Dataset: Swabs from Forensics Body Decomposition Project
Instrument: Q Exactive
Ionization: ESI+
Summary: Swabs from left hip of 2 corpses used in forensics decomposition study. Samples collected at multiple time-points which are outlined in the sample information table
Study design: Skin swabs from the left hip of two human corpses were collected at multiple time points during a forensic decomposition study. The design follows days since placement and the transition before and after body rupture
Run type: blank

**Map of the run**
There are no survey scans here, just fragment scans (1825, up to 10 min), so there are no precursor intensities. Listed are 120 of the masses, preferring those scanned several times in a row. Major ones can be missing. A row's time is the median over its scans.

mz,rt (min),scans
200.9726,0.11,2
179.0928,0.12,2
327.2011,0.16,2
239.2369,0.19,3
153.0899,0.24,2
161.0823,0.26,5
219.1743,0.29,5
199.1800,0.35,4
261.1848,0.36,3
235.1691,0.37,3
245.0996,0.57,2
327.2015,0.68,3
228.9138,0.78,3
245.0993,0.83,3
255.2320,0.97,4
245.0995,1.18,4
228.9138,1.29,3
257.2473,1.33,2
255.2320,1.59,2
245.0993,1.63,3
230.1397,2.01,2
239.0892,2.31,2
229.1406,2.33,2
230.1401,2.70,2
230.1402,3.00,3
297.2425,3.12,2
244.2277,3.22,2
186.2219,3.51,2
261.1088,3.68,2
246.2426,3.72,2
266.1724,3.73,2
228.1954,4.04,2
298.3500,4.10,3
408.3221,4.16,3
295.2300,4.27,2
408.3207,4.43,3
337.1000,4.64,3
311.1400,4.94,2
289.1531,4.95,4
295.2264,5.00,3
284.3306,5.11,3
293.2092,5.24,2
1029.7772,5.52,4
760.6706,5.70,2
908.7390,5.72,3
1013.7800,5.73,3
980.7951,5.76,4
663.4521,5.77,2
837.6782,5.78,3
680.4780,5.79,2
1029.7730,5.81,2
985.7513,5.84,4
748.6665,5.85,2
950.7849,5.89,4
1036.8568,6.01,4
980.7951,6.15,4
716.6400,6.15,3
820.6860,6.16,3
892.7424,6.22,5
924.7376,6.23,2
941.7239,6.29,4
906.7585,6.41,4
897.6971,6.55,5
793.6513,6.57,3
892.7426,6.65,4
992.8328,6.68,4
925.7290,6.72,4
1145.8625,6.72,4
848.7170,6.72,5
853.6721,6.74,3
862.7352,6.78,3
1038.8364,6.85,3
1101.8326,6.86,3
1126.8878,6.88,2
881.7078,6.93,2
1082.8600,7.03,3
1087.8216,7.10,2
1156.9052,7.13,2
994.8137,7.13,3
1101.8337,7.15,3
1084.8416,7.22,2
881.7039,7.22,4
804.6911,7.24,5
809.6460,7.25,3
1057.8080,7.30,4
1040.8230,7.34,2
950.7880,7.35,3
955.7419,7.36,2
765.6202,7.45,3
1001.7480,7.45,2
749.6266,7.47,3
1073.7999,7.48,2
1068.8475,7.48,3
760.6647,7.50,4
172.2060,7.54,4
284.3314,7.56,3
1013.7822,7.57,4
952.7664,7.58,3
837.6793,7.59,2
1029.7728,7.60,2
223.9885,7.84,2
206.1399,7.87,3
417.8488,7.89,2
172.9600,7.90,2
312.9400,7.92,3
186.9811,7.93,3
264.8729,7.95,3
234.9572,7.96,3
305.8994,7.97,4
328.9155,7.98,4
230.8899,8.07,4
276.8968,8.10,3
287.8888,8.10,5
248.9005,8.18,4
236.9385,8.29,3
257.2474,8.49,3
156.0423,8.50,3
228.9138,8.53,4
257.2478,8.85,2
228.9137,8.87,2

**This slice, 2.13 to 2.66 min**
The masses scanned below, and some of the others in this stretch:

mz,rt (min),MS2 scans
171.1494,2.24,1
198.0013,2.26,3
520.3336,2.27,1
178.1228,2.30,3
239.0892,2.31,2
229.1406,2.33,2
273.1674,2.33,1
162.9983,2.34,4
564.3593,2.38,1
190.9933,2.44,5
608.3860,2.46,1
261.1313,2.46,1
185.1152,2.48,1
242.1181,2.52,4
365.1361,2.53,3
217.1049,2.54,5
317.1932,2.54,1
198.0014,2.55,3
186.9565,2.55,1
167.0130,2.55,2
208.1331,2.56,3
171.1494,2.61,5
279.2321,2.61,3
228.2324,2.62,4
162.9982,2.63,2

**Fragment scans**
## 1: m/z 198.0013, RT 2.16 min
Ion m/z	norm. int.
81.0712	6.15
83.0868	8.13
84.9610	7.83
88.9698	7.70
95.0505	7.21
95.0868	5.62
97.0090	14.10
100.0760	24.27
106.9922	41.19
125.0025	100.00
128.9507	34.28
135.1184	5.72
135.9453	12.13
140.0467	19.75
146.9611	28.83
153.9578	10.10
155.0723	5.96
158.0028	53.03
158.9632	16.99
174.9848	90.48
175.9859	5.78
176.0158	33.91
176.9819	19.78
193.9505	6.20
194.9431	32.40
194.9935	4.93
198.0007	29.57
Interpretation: Probably not a sample metabolite as such: calcium adduct ion, CaC7H10O2S+. A better scan would help confirm this.

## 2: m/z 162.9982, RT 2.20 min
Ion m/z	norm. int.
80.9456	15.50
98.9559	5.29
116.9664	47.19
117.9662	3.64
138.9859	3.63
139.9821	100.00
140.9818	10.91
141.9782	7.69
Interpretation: Likely inorganic or metal-containing ion.

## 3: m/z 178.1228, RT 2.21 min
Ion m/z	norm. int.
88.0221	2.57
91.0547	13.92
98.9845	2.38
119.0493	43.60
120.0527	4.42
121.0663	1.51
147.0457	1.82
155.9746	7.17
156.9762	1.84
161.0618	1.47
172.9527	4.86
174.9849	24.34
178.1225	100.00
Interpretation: Composition C11H16NO+; not identified further.
Peak formulas, by exact mass: 91.0547: C7H7+ (loss of C4H9NO); 119.0493: C8H7O+ (loss of C3H9N); 178.1225: precursor

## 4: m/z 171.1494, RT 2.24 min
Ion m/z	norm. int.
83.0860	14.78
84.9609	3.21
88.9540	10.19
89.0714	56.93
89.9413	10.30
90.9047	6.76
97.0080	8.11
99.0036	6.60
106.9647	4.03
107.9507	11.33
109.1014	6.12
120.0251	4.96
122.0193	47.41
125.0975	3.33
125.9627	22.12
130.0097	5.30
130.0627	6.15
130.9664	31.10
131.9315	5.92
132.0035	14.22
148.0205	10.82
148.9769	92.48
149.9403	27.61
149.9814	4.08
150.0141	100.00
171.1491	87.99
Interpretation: Small ions: 109.1014 C8H13+, 89.0714 C3H9N2O+, 83.0860 C6H11+. No formula scored well. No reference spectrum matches.

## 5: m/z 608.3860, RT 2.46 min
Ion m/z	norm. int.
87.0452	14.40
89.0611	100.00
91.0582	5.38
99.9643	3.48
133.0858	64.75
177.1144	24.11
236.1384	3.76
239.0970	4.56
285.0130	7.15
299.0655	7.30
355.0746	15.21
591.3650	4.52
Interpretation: Composition C26H58NO14+; not identified further. Class: Organooxygen compounds.
Peak formulas, by exact mass: 87.0452: C4H7O2+; 89.0611: C4H9O2+; 133.0858: C6H13O3+; 591.3650: C26H55O14+ (loss of NH3)

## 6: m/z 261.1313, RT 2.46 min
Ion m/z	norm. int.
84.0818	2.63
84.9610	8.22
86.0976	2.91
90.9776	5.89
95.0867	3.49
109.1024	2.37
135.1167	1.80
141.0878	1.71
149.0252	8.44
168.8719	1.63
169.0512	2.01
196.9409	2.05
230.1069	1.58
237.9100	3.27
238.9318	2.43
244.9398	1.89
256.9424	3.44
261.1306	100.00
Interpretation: Small ions: 109.1024 C8H13+, 95.0867 C7H11+, 86.0976 C5H12N+, 84.0818 C5H10N+. Possible markers: 86.0976 (leucine or isoleucine immonium), 84.0818 (lysine or pipecolate immonium). No formula scored well. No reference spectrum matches.

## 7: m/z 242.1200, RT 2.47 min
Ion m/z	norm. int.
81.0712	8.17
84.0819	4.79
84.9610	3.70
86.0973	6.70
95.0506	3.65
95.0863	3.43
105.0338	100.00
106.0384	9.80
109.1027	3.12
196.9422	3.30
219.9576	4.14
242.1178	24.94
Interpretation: Small ions: 86.0973 C5H12N+, 81.0712 C6H9+. Formula candidates: C12H20NO2S+ 0.31. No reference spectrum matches.

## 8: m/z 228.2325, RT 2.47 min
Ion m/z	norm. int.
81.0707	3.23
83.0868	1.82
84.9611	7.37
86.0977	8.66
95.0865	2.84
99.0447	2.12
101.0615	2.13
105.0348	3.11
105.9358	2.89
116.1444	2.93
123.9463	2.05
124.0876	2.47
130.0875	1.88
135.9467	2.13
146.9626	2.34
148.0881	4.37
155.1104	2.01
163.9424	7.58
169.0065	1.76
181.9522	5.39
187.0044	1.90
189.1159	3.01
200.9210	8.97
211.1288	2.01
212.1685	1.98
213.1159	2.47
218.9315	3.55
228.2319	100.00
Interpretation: Likely inorganic or metal-containing ion. A better scan would help confirm this.

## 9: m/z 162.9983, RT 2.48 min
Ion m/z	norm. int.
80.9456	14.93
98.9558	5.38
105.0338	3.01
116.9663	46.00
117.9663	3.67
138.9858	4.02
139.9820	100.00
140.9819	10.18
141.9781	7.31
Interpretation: Likely inorganic or metal-containing ion.

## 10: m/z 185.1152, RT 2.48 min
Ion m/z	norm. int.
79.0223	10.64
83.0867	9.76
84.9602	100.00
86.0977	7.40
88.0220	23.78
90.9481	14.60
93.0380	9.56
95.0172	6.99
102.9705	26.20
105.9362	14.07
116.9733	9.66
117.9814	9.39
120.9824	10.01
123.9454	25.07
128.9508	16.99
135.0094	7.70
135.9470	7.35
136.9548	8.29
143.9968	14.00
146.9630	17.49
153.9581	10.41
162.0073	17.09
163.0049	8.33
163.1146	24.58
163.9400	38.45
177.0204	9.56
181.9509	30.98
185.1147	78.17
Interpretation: No formula scored well. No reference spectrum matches.

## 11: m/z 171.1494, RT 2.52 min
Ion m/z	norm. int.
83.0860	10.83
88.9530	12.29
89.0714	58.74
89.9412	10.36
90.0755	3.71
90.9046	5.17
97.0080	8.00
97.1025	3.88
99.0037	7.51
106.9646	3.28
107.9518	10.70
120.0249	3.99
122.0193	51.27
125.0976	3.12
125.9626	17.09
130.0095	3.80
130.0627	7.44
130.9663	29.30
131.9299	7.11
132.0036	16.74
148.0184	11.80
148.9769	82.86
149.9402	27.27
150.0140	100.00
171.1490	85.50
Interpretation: Small ions: 89.0714 C3H9N2O+, 83.0860 C6H11+. No formula scored well. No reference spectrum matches.

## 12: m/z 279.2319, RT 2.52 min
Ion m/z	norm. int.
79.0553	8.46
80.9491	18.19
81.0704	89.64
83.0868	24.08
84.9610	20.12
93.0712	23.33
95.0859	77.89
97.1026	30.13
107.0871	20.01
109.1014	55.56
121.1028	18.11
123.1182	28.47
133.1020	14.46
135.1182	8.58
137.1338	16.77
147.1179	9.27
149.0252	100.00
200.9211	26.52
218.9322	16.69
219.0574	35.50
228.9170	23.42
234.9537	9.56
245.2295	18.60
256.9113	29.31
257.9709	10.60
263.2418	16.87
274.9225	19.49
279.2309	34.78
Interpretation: Composition C18H31O2+; not identified further. Class: Fatty Acyls.
Peak formulas, by exact mass: 79.0553: C6H7+; 81.0704: C6H9+; 83.0868: C6H11+; 93.0712: C7H9+; 95.0859: C7H11+; 97.1026: C7H13+; 107.0871: C8H11+; 109.1014: C8H13+; 121.1028: C9H13+; 123.1182: C9H15+; 133.1020: C10H13+; 135.1182: C10H15+; 137.1338: C10H17+; 147.1179: C11H15+; 279.2309: precursor

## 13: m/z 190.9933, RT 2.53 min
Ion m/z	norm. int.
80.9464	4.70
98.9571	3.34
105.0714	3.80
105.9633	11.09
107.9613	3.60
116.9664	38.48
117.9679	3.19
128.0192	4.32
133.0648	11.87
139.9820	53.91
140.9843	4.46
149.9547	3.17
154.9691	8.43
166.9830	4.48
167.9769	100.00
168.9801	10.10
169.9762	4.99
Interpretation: Likely inorganic or metal-containing ion.

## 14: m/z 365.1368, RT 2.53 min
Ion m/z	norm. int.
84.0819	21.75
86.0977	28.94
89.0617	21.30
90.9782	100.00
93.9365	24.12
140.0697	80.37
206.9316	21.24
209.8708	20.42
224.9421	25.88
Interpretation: Small ions: 86.0977 C5H12N+, 84.0819 C5H10N+. Possible markers: 86.0977 (leucine or isoleucine immonium), 84.0819 (lysine or pipecolate immonium). No formula scored well. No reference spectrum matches.

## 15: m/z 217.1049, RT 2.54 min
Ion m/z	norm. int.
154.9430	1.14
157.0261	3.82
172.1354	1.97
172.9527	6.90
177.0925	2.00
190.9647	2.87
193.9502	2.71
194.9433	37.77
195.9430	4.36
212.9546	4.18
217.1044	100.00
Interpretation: Likely inorganic or metal-containing ion.

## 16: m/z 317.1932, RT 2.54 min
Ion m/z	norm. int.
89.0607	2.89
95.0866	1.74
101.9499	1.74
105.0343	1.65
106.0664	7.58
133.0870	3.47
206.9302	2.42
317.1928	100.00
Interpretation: Small ions: 106.0664 C7H8N+, 95.0866 C7H11+, 89.0607 C4H9O2+. Possible markers: 89.0607 (polyethylene glycol unit). No formula scored well. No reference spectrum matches.

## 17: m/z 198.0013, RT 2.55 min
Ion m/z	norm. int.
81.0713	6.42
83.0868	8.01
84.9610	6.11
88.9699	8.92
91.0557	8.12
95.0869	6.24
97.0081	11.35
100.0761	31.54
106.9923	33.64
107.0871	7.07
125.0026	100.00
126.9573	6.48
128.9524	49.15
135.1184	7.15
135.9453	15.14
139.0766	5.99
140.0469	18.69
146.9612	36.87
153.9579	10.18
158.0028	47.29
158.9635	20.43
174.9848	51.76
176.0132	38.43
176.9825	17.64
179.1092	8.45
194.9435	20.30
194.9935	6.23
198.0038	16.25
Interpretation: No formula scored well. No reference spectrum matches.

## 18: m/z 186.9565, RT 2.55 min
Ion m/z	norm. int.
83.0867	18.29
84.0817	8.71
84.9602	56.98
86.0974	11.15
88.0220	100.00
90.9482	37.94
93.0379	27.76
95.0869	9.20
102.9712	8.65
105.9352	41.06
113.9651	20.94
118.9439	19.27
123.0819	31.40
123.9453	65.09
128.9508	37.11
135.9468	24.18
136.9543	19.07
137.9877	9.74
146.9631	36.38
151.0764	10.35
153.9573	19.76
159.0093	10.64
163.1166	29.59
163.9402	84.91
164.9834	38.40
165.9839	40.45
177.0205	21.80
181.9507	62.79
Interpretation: Likely inorganic or metal-containing ion.

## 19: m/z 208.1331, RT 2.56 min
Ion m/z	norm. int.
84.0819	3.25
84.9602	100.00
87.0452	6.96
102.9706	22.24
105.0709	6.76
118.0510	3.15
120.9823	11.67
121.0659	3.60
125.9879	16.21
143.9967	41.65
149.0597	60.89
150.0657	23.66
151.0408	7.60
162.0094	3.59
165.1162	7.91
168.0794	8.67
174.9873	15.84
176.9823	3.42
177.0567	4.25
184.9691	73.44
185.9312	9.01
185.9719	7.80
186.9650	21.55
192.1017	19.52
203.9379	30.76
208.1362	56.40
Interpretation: Mass differences fit C3H9N to 149.0597. Small ions: 105.0709 C8H9+, 87.0452 C4H7O2+. No formula scored well. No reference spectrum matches.

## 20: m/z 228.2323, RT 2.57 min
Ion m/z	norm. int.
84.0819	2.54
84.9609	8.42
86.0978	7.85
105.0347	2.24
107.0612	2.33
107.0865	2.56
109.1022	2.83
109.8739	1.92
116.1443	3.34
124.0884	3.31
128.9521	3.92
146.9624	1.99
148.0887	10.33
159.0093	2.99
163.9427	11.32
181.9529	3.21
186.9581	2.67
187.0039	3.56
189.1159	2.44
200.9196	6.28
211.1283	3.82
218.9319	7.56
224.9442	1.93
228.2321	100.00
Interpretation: Ion formula probably C14H30NO+. A better scan would help confirm this.

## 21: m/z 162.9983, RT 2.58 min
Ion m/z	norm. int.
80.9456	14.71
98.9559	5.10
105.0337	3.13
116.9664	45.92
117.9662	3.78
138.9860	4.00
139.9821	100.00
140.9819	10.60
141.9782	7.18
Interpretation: Likely inorganic or metal-containing ion.

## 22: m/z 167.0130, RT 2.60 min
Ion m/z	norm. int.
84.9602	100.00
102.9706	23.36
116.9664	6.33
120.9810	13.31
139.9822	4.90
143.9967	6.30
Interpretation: Likely inorganic or metal-containing ion.

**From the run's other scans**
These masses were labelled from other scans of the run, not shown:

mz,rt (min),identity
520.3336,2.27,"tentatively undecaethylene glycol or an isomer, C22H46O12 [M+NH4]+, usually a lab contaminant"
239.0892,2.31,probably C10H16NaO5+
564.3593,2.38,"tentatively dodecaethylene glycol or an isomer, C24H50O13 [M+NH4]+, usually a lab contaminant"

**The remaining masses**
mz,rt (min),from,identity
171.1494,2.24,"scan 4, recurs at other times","not assigned (perhaps background, or a peak's tail)"
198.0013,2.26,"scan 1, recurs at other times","probably a calcium adduct ion (perhaps background, or a peak's tail)"
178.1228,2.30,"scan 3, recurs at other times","C11H16NO+ (perhaps background, or a peak's tail)"
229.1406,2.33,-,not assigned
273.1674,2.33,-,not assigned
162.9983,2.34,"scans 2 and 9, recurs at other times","probably an inorganic or metal-containing ion (perhaps background, or a peak's tail)"
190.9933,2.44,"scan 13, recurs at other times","probably an inorganic or metal-containing ion (perhaps background, or a peak's tail)"
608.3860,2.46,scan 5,C26H58NO14+
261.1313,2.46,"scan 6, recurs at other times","not assigned (perhaps background, or a peak's tail)"
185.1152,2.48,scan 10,not assigned
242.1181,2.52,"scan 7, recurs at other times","not assigned (perhaps background, or a peak's tail)"
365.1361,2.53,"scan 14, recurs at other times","not assigned (perhaps background, or a peak's tail)"
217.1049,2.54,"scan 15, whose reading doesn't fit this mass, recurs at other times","not assigned (perhaps background, or a peak's tail)"
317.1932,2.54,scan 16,not assigned
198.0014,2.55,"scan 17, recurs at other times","not assigned (perhaps background, or a peak's tail)"
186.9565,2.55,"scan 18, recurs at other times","probably an inorganic or metal-containing ion (perhaps background, or a peak's tail)"
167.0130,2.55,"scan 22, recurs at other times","probably an inorganic or metal-containing ion (perhaps background, or a peak's tail)"
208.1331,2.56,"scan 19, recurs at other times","not assigned (perhaps background, or a peak's tail)"
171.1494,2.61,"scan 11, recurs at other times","not assigned (perhaps background, or a peak's tail)"
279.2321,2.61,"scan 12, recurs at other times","C18H31O2+ (perhaps background, or a peak's tail)"
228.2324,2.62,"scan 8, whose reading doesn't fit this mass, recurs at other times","not assigned (perhaps background, or a peak's tail)"
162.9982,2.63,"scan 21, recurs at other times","probably an inorganic or metal-containing ion (perhaps background, or a peak's tail)"